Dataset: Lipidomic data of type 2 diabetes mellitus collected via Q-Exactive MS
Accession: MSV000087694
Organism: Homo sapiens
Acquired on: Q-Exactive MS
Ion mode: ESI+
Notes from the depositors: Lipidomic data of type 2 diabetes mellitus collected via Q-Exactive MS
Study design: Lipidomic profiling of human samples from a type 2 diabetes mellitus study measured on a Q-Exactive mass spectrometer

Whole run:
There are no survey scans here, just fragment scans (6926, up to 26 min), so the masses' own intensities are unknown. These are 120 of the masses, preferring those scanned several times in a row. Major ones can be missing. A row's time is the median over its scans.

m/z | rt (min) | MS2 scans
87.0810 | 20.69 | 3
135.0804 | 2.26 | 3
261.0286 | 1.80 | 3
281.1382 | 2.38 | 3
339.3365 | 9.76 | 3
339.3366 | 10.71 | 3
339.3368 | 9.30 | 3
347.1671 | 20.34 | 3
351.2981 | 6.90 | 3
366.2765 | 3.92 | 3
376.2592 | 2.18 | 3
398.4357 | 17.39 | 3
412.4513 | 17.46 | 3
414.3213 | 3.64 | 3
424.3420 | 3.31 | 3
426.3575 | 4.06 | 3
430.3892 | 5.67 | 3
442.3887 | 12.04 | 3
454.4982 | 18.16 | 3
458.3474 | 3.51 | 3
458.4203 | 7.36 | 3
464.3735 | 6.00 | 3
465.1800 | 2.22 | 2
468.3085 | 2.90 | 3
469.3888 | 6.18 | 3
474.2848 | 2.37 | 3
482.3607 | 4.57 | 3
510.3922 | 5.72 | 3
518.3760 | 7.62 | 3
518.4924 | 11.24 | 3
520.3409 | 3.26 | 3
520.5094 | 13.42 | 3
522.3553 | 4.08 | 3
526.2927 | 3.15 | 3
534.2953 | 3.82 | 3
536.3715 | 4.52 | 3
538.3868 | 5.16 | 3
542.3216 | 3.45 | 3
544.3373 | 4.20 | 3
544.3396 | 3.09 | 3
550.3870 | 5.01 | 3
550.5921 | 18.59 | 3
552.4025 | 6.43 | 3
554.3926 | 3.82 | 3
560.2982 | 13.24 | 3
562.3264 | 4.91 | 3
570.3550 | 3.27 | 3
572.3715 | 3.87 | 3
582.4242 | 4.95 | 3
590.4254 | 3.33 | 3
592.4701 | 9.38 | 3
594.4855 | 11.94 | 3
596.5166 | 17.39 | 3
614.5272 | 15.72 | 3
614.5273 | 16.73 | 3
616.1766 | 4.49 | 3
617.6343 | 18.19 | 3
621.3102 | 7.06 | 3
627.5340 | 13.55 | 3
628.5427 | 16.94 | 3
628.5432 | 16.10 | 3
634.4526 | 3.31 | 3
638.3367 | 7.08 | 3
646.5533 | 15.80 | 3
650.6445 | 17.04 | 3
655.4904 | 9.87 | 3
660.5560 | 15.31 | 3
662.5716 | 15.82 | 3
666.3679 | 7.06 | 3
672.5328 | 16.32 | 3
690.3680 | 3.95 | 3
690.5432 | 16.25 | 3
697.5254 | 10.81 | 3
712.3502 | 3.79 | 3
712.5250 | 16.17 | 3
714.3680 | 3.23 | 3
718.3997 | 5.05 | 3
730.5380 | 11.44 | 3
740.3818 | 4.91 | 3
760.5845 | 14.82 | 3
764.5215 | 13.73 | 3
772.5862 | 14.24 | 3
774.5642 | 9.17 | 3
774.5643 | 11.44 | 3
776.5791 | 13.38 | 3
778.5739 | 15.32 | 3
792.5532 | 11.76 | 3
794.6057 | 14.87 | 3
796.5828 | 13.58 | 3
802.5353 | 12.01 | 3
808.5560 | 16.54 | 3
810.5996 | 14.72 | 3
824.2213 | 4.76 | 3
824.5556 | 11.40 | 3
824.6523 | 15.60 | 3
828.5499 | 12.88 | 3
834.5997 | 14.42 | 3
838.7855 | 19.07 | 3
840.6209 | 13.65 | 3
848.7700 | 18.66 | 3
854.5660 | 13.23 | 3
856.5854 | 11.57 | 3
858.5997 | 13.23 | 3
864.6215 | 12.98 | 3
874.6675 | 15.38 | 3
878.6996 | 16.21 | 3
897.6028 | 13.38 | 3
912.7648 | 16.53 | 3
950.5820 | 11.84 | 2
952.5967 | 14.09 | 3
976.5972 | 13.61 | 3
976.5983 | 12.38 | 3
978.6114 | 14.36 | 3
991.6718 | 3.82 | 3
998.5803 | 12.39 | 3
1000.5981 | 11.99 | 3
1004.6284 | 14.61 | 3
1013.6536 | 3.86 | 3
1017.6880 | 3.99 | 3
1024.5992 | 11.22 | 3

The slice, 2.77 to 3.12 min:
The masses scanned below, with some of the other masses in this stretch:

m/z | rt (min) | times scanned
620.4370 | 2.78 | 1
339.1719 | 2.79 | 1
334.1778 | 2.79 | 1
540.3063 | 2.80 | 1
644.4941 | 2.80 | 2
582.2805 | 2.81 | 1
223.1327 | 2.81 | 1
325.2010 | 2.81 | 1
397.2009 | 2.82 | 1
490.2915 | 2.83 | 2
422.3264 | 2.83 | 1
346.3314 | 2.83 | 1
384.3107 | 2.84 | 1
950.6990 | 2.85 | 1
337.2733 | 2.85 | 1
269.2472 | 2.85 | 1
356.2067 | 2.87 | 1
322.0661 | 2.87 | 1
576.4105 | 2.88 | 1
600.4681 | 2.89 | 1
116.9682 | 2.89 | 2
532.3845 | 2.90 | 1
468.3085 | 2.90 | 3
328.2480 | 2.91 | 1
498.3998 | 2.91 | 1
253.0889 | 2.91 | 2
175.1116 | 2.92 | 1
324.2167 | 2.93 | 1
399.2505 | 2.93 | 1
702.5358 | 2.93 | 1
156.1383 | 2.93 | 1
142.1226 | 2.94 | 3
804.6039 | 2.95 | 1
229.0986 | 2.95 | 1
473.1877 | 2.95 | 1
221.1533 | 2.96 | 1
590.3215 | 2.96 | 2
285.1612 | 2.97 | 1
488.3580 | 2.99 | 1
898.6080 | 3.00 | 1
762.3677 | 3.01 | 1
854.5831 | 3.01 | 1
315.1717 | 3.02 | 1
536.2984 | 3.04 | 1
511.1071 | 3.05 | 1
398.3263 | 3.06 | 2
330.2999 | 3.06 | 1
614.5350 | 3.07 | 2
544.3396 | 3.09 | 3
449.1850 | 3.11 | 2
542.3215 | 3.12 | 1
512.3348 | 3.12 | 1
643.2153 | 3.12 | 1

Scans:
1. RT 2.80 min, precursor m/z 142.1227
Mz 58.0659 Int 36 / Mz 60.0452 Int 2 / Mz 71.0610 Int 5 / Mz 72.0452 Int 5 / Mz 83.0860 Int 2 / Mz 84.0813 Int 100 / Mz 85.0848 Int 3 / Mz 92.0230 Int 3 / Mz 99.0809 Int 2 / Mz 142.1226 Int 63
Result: Ion C8H16NO+, likely [M+H]+ of C8H15NO; structure open. Confidence 0.72.
Peak assignments:
- 58.0659 = C3H8N+ (loss of C5H8O)
- 72.0452 = C3H6NO+ (loss of C5H10)
- 84.0813 = C5H10N+ (loss of C3H6O)
- 142.1226 = precursor

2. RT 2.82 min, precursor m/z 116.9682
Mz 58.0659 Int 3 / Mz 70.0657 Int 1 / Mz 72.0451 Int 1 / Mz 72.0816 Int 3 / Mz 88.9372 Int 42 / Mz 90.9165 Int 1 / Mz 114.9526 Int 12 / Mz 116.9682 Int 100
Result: Reads as inorganic or metal-containing ion. Confidence 0.80.

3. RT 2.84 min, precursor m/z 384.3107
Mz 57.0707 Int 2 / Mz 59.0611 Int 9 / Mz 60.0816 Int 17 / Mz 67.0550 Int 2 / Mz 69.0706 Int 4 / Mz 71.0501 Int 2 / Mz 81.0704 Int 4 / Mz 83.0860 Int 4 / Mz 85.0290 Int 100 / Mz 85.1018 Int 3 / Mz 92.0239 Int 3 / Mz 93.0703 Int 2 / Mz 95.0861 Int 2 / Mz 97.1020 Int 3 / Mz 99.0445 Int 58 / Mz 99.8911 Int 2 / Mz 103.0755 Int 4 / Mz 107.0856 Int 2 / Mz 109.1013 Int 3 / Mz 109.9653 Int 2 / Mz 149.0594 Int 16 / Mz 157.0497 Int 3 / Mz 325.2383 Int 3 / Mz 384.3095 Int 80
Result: Fragments are those of a acylcarnitine. Mass fits CAR 15:1, C22H41NO4, as [M+H]+.
Peak assignments:
- 60.0816 = C3H10N+
- 85.0290 = C4H5O2+
- 99.0445 = C5H7O2+
- 149.0594 = C9H9O2+
- 384.3095 = precursor

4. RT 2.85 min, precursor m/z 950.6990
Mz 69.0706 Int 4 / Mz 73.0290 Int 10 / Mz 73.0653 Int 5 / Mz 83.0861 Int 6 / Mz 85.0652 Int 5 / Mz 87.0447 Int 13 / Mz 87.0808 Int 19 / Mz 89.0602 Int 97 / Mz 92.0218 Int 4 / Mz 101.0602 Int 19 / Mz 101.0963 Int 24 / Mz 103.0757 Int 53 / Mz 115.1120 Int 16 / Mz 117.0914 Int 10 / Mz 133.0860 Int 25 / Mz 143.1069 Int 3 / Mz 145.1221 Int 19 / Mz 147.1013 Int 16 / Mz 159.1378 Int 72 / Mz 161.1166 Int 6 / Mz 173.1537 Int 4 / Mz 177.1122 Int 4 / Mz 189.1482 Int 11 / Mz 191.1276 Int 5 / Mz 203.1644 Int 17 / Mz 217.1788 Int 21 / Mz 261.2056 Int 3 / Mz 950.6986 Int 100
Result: Ion C47H100NO17+, likely [M+NH4]+ of C47H96O17; structure open. Confidence 0.78. Likely class: Organooxygen compounds.
Peak assignments:
- 73.0290 = C3H5O2+
- 73.0653 = C4H9O+
- 83.0861 = C6H11+
- 85.0652 = C5H9O+
- 87.0447 = C4H7O2+
- 87.0808 = C5H11O+
- 89.0602 = C4H9O2+
- 101.0602 = C5H9O2+
- 101.0963 = C6H13O+
- 103.0757 = C5H11O2+
- 115.1120 = C7H15O+
- 117.0914 = C6H13O2+
- 133.0860 = C6H13O3+
- 145.1221 = C8H17O2+
- 147.1013 = C7H15O3+
- 159.1378 = C9H19O2+
- 173.1537 = C10H21O2+
- 177.1122 = C8H17O4+
- 189.1482 = C10H21O3+
- 191.1276 = C9H19O4+
- 203.1644 = C11H23O3+
- 950.6986 = precursor

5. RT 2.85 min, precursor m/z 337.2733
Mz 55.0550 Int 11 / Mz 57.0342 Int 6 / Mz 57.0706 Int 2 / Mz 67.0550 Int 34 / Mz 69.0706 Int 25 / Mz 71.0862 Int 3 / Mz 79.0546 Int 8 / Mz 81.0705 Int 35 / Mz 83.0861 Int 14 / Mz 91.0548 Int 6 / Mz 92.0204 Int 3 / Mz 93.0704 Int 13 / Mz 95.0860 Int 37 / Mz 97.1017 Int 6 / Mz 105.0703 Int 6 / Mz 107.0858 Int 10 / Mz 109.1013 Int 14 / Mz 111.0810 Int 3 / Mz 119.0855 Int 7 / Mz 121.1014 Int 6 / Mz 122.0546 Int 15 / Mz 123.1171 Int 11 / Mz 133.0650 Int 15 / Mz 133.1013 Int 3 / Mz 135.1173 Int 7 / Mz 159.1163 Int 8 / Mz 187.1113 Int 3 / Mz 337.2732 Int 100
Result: Probably MG 18:2, C21H38O4, as [M+H-H2O]+. Confidence 0.89.
Peak assignments:
- 55.0550 = C4H7+
- 57.0342 = C3H5O+
- 57.0706 = C4H9+
- 67.0550 = C5H7+
- 69.0706 = C5H9+
- 71.0862 = C5H11+
- 79.0546 = C6H7+
- 81.0705 = C6H9+
- 83.0861 = C6H11+
- 91.0548 = C7H7+
- 93.0704 = C7H9+
- 95.0860 = C7H11+
- 97.1017 = C7H13+
- 105.0703 = C8H9+
- 107.0858 = C8H11+
- 109.1013 = C8H13+
- 111.0810 = C7H11O+
- 119.0855 = C9H11+
- 121.1014 = C9H13+
- 123.1171 = C9H15+
- 133.0650 = C9H9O+
- 133.1013 = C10H13+
- 135.1173 = C10H15+
- 337.2732 = precursor

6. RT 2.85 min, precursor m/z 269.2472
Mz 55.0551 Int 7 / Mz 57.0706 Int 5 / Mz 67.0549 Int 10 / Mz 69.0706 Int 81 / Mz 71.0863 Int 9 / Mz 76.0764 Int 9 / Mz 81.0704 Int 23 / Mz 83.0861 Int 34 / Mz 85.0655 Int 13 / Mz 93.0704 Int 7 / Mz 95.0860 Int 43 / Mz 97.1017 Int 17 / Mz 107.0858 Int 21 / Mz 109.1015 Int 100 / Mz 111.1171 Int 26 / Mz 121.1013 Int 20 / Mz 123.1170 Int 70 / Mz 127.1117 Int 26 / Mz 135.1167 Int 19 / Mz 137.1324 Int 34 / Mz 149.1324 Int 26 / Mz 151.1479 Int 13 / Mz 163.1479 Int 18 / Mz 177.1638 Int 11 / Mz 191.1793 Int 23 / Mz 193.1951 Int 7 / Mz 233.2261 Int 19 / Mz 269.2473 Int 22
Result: Ion C17H33O2+, likely [M+H]+ of C17H32O2; structure open. Confidence 0.86.
Peak assignments:
- 55.0551 = C4H7+
- 57.0706 = C4H9+
- 67.0549 = C5H7+
- 69.0706 = C5H9+
- 71.0863 = C5H11+
- 81.0704 = C6H9+
- 83.0861 = C6H11+
- 85.0655 = C5H9O+
- 93.0704 = C7H9+
- 95.0860 = C7H11+
- 97.1017 = C7H13+
- 107.0858 = C8H11+
- 109.1015 = C8H13+
- 111.1171 = C8H15+
- 121.1013 = C9H13+
- 123.1170 = C9H15+
- 127.1117 = C8H15O+
- 135.1167 = C10H15+
- 137.1324 = C10H17+
- 151.1479 = C11H19+
- 191.1793 = C14H23+
- 193.1951 = C14H25+ (loss of C3H8O2)
- 269.2473 = precursor
Candidates for C17H32O2 [M+H]+, with the chance of each:
- CC(O)CC1C(C)(O)CCC2C(C)(C)CCCC21C (0.16)
- other (0.84)

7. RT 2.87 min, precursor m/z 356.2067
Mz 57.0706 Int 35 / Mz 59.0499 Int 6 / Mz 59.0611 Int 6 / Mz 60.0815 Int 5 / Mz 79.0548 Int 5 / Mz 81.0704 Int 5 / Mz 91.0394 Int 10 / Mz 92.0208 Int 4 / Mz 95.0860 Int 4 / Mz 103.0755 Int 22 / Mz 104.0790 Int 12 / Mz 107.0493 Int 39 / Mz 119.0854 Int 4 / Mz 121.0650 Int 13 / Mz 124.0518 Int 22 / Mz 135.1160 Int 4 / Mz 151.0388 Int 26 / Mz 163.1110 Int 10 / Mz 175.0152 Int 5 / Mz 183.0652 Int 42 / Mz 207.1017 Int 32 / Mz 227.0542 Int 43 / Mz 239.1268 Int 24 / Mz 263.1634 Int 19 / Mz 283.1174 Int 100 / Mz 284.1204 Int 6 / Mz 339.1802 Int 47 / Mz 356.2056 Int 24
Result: Ion C18H30NO6+, likely [M+NH4]+ of C18H26O6; structure open. Confidence 0.96. Likely class: Benzene and substituted derivatives.
Peak assignments:
- 57.0706 = C4H9+
- 59.0499 = C3H7O+
- 79.0548 = C6H7+
- 81.0704 = C6H9+
- 91.0394 = C3H7O3+
- 103.0755 = C5H11O2+
- 107.0493 = C7H7O+
- 119.0854 = C9H11+
- 121.0650 = C8H9O+
- 124.0518 = C7H8O2+•
- 151.0388 = C8H7O3+
- 183.0652 = C9H11O4+
- 207.1017 = C12H15O3+
- 339.1802 = C18H27O6+ (loss of NH3)
- 356.2056 = precursor

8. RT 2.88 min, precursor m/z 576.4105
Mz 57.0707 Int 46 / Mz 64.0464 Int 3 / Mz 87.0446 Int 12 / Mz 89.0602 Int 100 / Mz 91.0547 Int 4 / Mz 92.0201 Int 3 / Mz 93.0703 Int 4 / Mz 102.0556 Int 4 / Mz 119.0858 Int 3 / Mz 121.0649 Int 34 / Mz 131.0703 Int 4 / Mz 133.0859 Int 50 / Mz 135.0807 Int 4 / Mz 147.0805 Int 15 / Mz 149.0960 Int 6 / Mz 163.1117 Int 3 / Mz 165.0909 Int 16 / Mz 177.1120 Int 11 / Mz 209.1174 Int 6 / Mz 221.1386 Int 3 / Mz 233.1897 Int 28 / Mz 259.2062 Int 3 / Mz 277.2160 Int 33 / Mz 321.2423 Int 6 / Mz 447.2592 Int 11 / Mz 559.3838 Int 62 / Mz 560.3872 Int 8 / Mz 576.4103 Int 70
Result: [M+NH4]+ of C30H54O9; best candidate, uncertain: Anapoe-X-114, CC(C)(C)CC(C)(C)c1ccc(OCCOCCOCCOCCOCCOCCOCCOCCO)cc1. Confidence 0.53.
Peak assignments:
- 57.0707 = C4H9+
- 87.0446 = C4H7O2+
- 89.0602 = C4H9O2+
- 121.0649 = C8H9O+
- 131.0703 = C6H11O3+
- 133.0859 = C6H13O3+
- 147.0805 = C10H11O+
- 149.0960 = C10H13O+
- 165.0909 = C10H13O2+
- 177.1120 = C8H17O4+
- 209.1174 = C12H17O3+
- 233.1897 = C16H25O+
- 447.2592 = C22H39O9+
- 576.4103 = precursor
Candidates for C30H54O9 [M+NH4]+, with the chance of each:
- Anapoe-X-114, CC(C)(C)CC(C)(C)c1ccc(OCCOCCOCCOCCOCCOCCOCCOCCO)cc1 (0.53)
- CCCCCCCCc1ccc(OCCOCCOCCOCCOCCOCCOCCOCCO)cc1 (0.11)
- other (0.36)

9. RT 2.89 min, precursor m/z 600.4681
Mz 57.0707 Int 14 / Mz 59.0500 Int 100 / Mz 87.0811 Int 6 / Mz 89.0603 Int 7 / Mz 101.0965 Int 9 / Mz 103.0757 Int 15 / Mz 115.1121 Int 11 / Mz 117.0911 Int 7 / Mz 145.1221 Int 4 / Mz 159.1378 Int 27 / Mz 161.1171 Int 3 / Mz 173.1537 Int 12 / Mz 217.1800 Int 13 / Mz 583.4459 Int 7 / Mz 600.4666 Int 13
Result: Ion C30H66NO10+, likely [M+NH4]+ of C30H62O10; structure open. Confidence 0.84. Likely class: Organooxygen compounds.
Peak assignments:
- 57.0707 = C4H9+
- 59.0500 = C3H7O+
- 87.0811 = C5H11O+
- 89.0603 = C4H9O2+
- 101.0965 = C6H13O+
- 103.0757 = C5H11O2+
- 115.1121 = C7H15O+
- 117.0911 = C6H13O2+
- 159.1378 = C9H19O2+
- 173.1537 = C10H21O2+
- 217.1800 = C12H25O3+
- 600.4666 = precursor

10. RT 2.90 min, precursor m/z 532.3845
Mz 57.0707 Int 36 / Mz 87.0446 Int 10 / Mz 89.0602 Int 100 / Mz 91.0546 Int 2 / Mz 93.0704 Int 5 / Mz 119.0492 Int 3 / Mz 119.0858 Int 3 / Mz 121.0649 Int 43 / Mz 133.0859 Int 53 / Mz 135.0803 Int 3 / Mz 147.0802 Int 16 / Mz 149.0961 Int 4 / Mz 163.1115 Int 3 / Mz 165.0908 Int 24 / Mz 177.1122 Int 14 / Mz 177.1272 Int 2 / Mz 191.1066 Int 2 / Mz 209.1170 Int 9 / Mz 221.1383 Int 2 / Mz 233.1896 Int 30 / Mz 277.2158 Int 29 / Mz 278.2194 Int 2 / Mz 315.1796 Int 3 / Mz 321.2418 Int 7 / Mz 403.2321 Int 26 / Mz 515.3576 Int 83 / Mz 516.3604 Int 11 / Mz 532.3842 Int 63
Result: [M+NH4]+ of C28H50O8, probably CC(C)(C)CC(C)(C)c1ccc(OCCOCCOCCOCCOCCOCCOCCO)cc1. Confidence 0.75. Likely class: Benzene and substituted derivatives.
Peak assignments:
- 57.0707 = C4H9+ from *C(C)(C)C
- 87.0446 = C4H7O2+
- 93.0704 = C7H9+
- 121.0649 = C8H9O+
- 147.0802 = C10H11O+
- 149.0961 = C10H13O+
- 165.0908 = C10H13O2+
- 209.1170 = C12H17O3+
- 532.3842 = precursor
Candidates for C28H50O8 [M+NH4]+, with the chance of each:
- CC(C)(C)CC(C)(C)c1ccc(OCCOCCOCCOCCOCCOCCOCCO)cc1 (0.75)
- other (0.25)

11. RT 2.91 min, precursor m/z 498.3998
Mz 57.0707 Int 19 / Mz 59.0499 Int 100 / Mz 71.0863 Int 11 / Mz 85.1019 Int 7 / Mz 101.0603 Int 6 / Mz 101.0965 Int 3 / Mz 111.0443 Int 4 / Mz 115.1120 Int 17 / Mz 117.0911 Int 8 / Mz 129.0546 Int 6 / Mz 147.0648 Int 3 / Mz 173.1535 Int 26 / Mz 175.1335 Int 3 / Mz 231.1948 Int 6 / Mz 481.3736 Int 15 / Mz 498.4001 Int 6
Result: Ion C25H56NO8+, likely [M+NH4]+ of C25H52O8; structure open. Confidence 0.83. Likely class: Organooxygen compounds.
Peak assignments:
- 57.0707 = C4H9+
- 59.0499 = C3H7O+
- 71.0863 = C5H11+
- 85.1019 = C6H13+
- 101.0603 = C5H9O2+
- 115.1120 = C7H15O+
- 117.0911 = C6H13O2+
- 129.0546 = C6H9O3+
- 173.1535 = C10H21O2+
- 481.3736 = C25H53O8+ (loss of NH3)
- 498.4001 = precursor
Candidates for C25H52O8 [M+NH4]+, with the chance of each:
- CCCCOCC(C)OCC(C)OCC(C)OCC(C)OCC(C)OCC(C)OCC(C)O (0.38)
- CC(C)COC(C)COC(C)COC(C)COC(C)COC(C)COC(C)COC(C)CO (0.04)
- CCCCOC(C)COC(C)COC(C)COC(C)COC(C)COC(C)COC(C)CO (0.04)
- other (0.54)

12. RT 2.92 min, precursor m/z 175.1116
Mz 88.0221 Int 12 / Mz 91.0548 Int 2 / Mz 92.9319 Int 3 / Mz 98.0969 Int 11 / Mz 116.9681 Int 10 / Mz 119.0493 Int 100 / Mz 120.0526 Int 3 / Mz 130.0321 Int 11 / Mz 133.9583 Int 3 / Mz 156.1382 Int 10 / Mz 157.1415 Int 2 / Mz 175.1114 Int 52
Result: Tentative composition C12H15O+. Possibly formed in the source. Confidence 0.79.
Peak assignments:
- 119.0493 = C8H7O+ (loss of C4H8)
- 175.1114 = precursor

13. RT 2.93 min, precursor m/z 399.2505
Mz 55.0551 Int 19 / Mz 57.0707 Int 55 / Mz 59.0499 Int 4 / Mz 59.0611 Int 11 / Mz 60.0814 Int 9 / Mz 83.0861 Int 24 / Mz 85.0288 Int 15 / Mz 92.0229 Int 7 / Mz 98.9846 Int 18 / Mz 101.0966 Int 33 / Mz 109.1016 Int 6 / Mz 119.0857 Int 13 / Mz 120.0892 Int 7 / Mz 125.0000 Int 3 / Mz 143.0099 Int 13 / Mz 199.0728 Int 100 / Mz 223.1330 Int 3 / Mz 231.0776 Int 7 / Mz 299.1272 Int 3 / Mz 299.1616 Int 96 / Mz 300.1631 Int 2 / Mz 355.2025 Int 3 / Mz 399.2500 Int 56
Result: C18H39O7P, seen as [M+H]+; assigned to Tri(butoxyethyl)phosphate, CCCCOCCOP(=O)(OCCOCCCC)OCCOCCCC. Confidence 0.95. Likely class: Organic phosphoric acids and derivatives.
Peak assignments:
- 55.0551 = C4H7+
- 57.0707 = C4H9+ from *CCCC
- 83.0861 = C6H11+
- 85.0288 = C4H5O2+
- 98.9846 = H4O4P+
- 101.0966 = C6H13O+ from *CCOCCCC
- 109.1016 = C8H13+
- 119.0857 = C9H11+
- 143.0099 = C2H8O5P+
- 199.0728 = C6H16O5P+
- 399.2500 = precursor
Candidates for C18H39O7P [M+H]+, with the chance of each:
- Tri(butoxyethyl)phosphate, CCCCOCCOP(=O)(OCCOCCCC)OCCOCCCC (0.95)
- other (0.05)

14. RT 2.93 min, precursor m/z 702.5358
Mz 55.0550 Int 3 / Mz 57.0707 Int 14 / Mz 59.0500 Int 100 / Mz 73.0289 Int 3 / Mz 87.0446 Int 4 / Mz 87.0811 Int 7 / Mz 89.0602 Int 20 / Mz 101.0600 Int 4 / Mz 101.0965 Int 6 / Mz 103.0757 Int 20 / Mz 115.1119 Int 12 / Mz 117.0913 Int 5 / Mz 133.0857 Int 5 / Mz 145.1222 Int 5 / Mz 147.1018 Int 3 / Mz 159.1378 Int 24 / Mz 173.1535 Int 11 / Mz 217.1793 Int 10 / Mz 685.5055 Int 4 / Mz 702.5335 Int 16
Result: Ion C35H76NO12+, likely [M+NH4]+ of C35H72O12; structure open. Confidence 0.82. Likely class: Organooxygen compounds.
Peak assignments:
- 57.0707 = C4H9+
- 59.0500 = C3H7O+
- 87.0446 = C4H7O2+
- 87.0811 = C5H11O+
- 89.0602 = C4H9O2+
- 101.0965 = C6H13O+
- 103.0757 = C5H11O2+
- 115.1119 = C7H15O+
- 117.0913 = C6H13O2+
- 133.0857 = C6H13O3+
- 145.1222 = C8H17O2+
- 159.1378 = C9H19O2+
- 173.1535 = C10H21O2+
- 702.5335 = precursor

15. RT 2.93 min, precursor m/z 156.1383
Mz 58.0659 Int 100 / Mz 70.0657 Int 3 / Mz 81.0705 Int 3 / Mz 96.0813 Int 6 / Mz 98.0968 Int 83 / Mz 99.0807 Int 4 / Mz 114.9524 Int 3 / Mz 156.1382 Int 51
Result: [M+H]+ of C9H17NO; best candidate, uncertain: Triacetonamine, CC1(C)CC(=O)CC(C)(C)N1. Confidence 0.66.
Peak assignments:
- 58.0659 = C3H8N+ (loss of C6H10O)
- 96.0813 = C6H10N+ (loss of C3H8O)
- 98.0968 = C6H12N+ (loss of C3H6O)
- 99.0807 = C6H11O+ (loss of C3H7N)
- 156.1382 = precursor
Candidates for C9H17NO [M+H]+, with the chance of each:
- Triacetonamine, CC1(C)CC(=O)CC(C)(C)N1 (0.66)
- other (0.34)

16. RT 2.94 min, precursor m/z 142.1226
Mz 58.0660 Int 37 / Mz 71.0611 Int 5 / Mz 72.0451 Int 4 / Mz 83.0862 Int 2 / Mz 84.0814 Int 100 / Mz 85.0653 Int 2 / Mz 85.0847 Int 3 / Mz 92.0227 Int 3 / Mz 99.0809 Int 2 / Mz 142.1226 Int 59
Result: Ion C8H16NO+, likely [M+H]+ of C8H15NO; structure open. Confidence 0.72.
Peak assignments:
- 58.0660 = C3H8N+ (loss of C5H8O)
- 84.0814 = C5H10N+ (loss of C3H6O)
- 142.1226 = precursor

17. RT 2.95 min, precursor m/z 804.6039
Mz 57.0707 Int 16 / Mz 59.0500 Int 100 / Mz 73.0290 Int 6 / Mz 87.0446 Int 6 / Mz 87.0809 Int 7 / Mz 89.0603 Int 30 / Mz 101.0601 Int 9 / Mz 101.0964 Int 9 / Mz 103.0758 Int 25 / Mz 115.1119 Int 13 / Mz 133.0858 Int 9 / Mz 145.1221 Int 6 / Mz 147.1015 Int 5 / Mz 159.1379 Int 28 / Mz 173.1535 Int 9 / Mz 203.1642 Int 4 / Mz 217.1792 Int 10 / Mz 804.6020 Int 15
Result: Tentative composition C40H86NO14+. Confidence 0.62.
Peak assignments:
- 57.0707 = C4H9+
- 59.0500 = C3H7O+
- 73.0290 = C3H5O2+
- 87.0446 = C4H7O2+
- 87.0809 = C5H11O+
- 89.0603 = C4H9O2+
- 101.0601 = C5H9O2+
- 101.0964 = C6H13O+
- 103.0758 = C5H11O2+
- 115.1119 = C7H15O+
- 133.0858 = C6H13O3+
- 145.1221 = C8H17O2+
- 147.1015 = C7H15O3+
- 159.1379 = C9H19O2+
- 173.1535 = C10H21O2+
- 804.6020 = precursor

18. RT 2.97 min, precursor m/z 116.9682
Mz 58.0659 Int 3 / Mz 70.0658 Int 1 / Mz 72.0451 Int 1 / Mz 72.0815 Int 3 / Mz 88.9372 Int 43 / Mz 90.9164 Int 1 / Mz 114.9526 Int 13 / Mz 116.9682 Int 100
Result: Reads as inorganic or metal-containing ion. Confidence 0.80.

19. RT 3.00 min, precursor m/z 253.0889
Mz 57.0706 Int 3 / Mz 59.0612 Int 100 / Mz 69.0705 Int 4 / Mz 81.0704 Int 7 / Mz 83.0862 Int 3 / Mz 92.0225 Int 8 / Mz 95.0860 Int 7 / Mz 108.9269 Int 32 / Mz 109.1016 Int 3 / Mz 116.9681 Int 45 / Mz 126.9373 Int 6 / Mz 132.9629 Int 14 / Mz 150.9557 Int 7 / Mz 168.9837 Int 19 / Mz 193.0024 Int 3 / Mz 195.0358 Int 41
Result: Low-mass fragments fit 95.0860 C7H11+, 81.0704 C6H9+.

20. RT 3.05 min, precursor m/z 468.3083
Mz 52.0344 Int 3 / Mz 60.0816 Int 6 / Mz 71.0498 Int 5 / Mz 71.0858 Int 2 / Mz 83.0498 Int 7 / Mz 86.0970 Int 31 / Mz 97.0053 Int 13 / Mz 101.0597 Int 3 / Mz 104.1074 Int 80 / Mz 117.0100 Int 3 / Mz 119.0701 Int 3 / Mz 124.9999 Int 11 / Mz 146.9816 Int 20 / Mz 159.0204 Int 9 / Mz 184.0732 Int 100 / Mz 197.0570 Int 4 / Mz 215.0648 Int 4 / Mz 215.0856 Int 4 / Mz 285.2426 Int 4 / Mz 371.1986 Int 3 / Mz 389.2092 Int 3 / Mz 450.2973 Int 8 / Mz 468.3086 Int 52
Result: Ion formula C22H47NO7P+; adduct and structure open. Confidence 1.00. Likely class: Glycerophospholipids.
Peak assignments:
- 60.0816 = C3H10N+
- 71.0498 = C4H7O+
- 83.0498 = C5H7O+
- 86.0970 = C5H12N+
- 97.0053 = CH6O3P+
- 104.1074 = C5H14NO+
- 124.9999 = C2H6O4P+
- 159.0204 = C6H8O3P+
- 184.0732 = C5H15NO4P+
- 197.0570 = C6H14O5P+
- 285.2426 = C17H33O3+
- 468.3086 = precursor

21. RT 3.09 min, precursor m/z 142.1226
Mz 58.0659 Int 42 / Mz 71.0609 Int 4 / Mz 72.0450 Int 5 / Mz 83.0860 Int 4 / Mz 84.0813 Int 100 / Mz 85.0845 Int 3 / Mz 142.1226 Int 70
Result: Ion C8H16NO+, likely [M+H]+ of C8H15NO; structure open. Confidence 0.72.
Peak assignments:
- 58.0659 = C3H8N+ (loss of C5H8O)
- 72.0450 = C3H6NO+ (loss of C5H10)
- 84.0813 = C5H10N+ (loss of C3H6O)
- 142.1226 = precursor

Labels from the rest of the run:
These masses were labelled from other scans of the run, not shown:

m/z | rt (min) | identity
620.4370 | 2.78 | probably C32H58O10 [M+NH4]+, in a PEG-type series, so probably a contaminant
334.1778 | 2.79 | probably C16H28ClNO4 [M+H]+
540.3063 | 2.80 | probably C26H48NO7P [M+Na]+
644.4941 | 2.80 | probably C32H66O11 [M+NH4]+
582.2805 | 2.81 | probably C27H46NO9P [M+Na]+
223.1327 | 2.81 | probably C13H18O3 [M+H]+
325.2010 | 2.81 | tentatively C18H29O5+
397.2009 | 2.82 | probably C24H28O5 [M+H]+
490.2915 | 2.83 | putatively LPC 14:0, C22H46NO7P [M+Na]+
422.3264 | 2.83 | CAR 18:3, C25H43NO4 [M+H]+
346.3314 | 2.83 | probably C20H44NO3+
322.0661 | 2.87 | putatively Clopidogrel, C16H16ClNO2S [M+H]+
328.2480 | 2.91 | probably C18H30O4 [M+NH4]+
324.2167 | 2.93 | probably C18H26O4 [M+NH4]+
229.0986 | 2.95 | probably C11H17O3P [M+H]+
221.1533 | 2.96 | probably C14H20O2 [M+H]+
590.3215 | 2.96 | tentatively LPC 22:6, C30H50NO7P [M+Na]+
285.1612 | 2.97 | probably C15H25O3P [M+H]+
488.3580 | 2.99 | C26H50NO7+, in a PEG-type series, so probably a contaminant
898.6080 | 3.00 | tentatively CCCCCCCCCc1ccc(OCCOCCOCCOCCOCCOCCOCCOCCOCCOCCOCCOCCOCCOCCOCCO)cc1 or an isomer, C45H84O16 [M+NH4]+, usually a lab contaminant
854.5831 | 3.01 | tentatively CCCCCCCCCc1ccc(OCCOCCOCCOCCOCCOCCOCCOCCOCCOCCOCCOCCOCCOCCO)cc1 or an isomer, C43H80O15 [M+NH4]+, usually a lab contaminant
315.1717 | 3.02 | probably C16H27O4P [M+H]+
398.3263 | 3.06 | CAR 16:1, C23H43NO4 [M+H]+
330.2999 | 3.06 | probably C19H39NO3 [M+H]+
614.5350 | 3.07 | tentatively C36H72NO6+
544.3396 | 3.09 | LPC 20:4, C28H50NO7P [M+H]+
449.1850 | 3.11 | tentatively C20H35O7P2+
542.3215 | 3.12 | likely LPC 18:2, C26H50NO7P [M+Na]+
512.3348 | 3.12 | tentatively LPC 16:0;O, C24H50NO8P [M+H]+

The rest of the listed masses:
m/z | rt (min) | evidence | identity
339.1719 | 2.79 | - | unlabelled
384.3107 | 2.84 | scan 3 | CAR 15:1, C22H41NO4 [M+H]+
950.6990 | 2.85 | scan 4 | probably C47H96O17 [M+NH4]+
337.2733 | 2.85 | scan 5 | likely MG 18:2, C21H38O4 [M+H-H2O]+
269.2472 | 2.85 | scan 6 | probably C17H32O2 [M+H]+
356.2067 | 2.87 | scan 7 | probably C18H26O6 [M+NH4]+
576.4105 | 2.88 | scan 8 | tentatively Anapoe-X-114, C30H54O9 [M+NH4]+, usually a lab contaminant
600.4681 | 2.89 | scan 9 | probably C30H62O10 [M+NH4]+
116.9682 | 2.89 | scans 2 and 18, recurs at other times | probably an inorganic or metal-containing ion (perhaps background, or a peak's tail)
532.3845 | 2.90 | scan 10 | likely CC(C)(C)CC(C)(C)c1ccc(OCCOCCOCCOCCOCCOCCOCCO)cc1, C28H50O8 [M+NH4]+, usually a lab contaminant
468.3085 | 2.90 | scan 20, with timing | probably [M+H]+ of the molecule that gives 490.2915 (putatively LPC 14:0)
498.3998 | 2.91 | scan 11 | probably C25H52O8 [M+NH4]+
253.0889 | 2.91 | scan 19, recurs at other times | unlabelled (perhaps background, or a peak's tail)
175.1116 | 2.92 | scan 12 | tentatively C12H15O+
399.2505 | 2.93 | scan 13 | Tri(butoxyethyl)phosphate, C18H39O7P [M+H]+, usually a lab contaminant
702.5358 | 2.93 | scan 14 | probably C35H72O12 [M+NH4]+
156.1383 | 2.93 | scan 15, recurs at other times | tentatively Triacetonamine, C9H17NO [M+H]+, usually a lab contaminant (perhaps background, or a peak's tail)
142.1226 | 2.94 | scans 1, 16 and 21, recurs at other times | probably C8H15NO [M+H]+ (perhaps background, or a peak's tail)
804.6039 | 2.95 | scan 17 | tentatively C40H86NO14+, in a PEG-type series, so probably a contaminant
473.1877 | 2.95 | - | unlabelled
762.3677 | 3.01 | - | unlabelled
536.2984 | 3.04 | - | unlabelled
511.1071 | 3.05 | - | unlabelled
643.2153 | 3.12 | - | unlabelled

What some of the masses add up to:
- At 2.83 min, 2 masses probably come from one molecule, putatively LPC 14:0 (C22H46NO7P): 490.2915 [M+Na]+ and 468.3085 [M+H]+.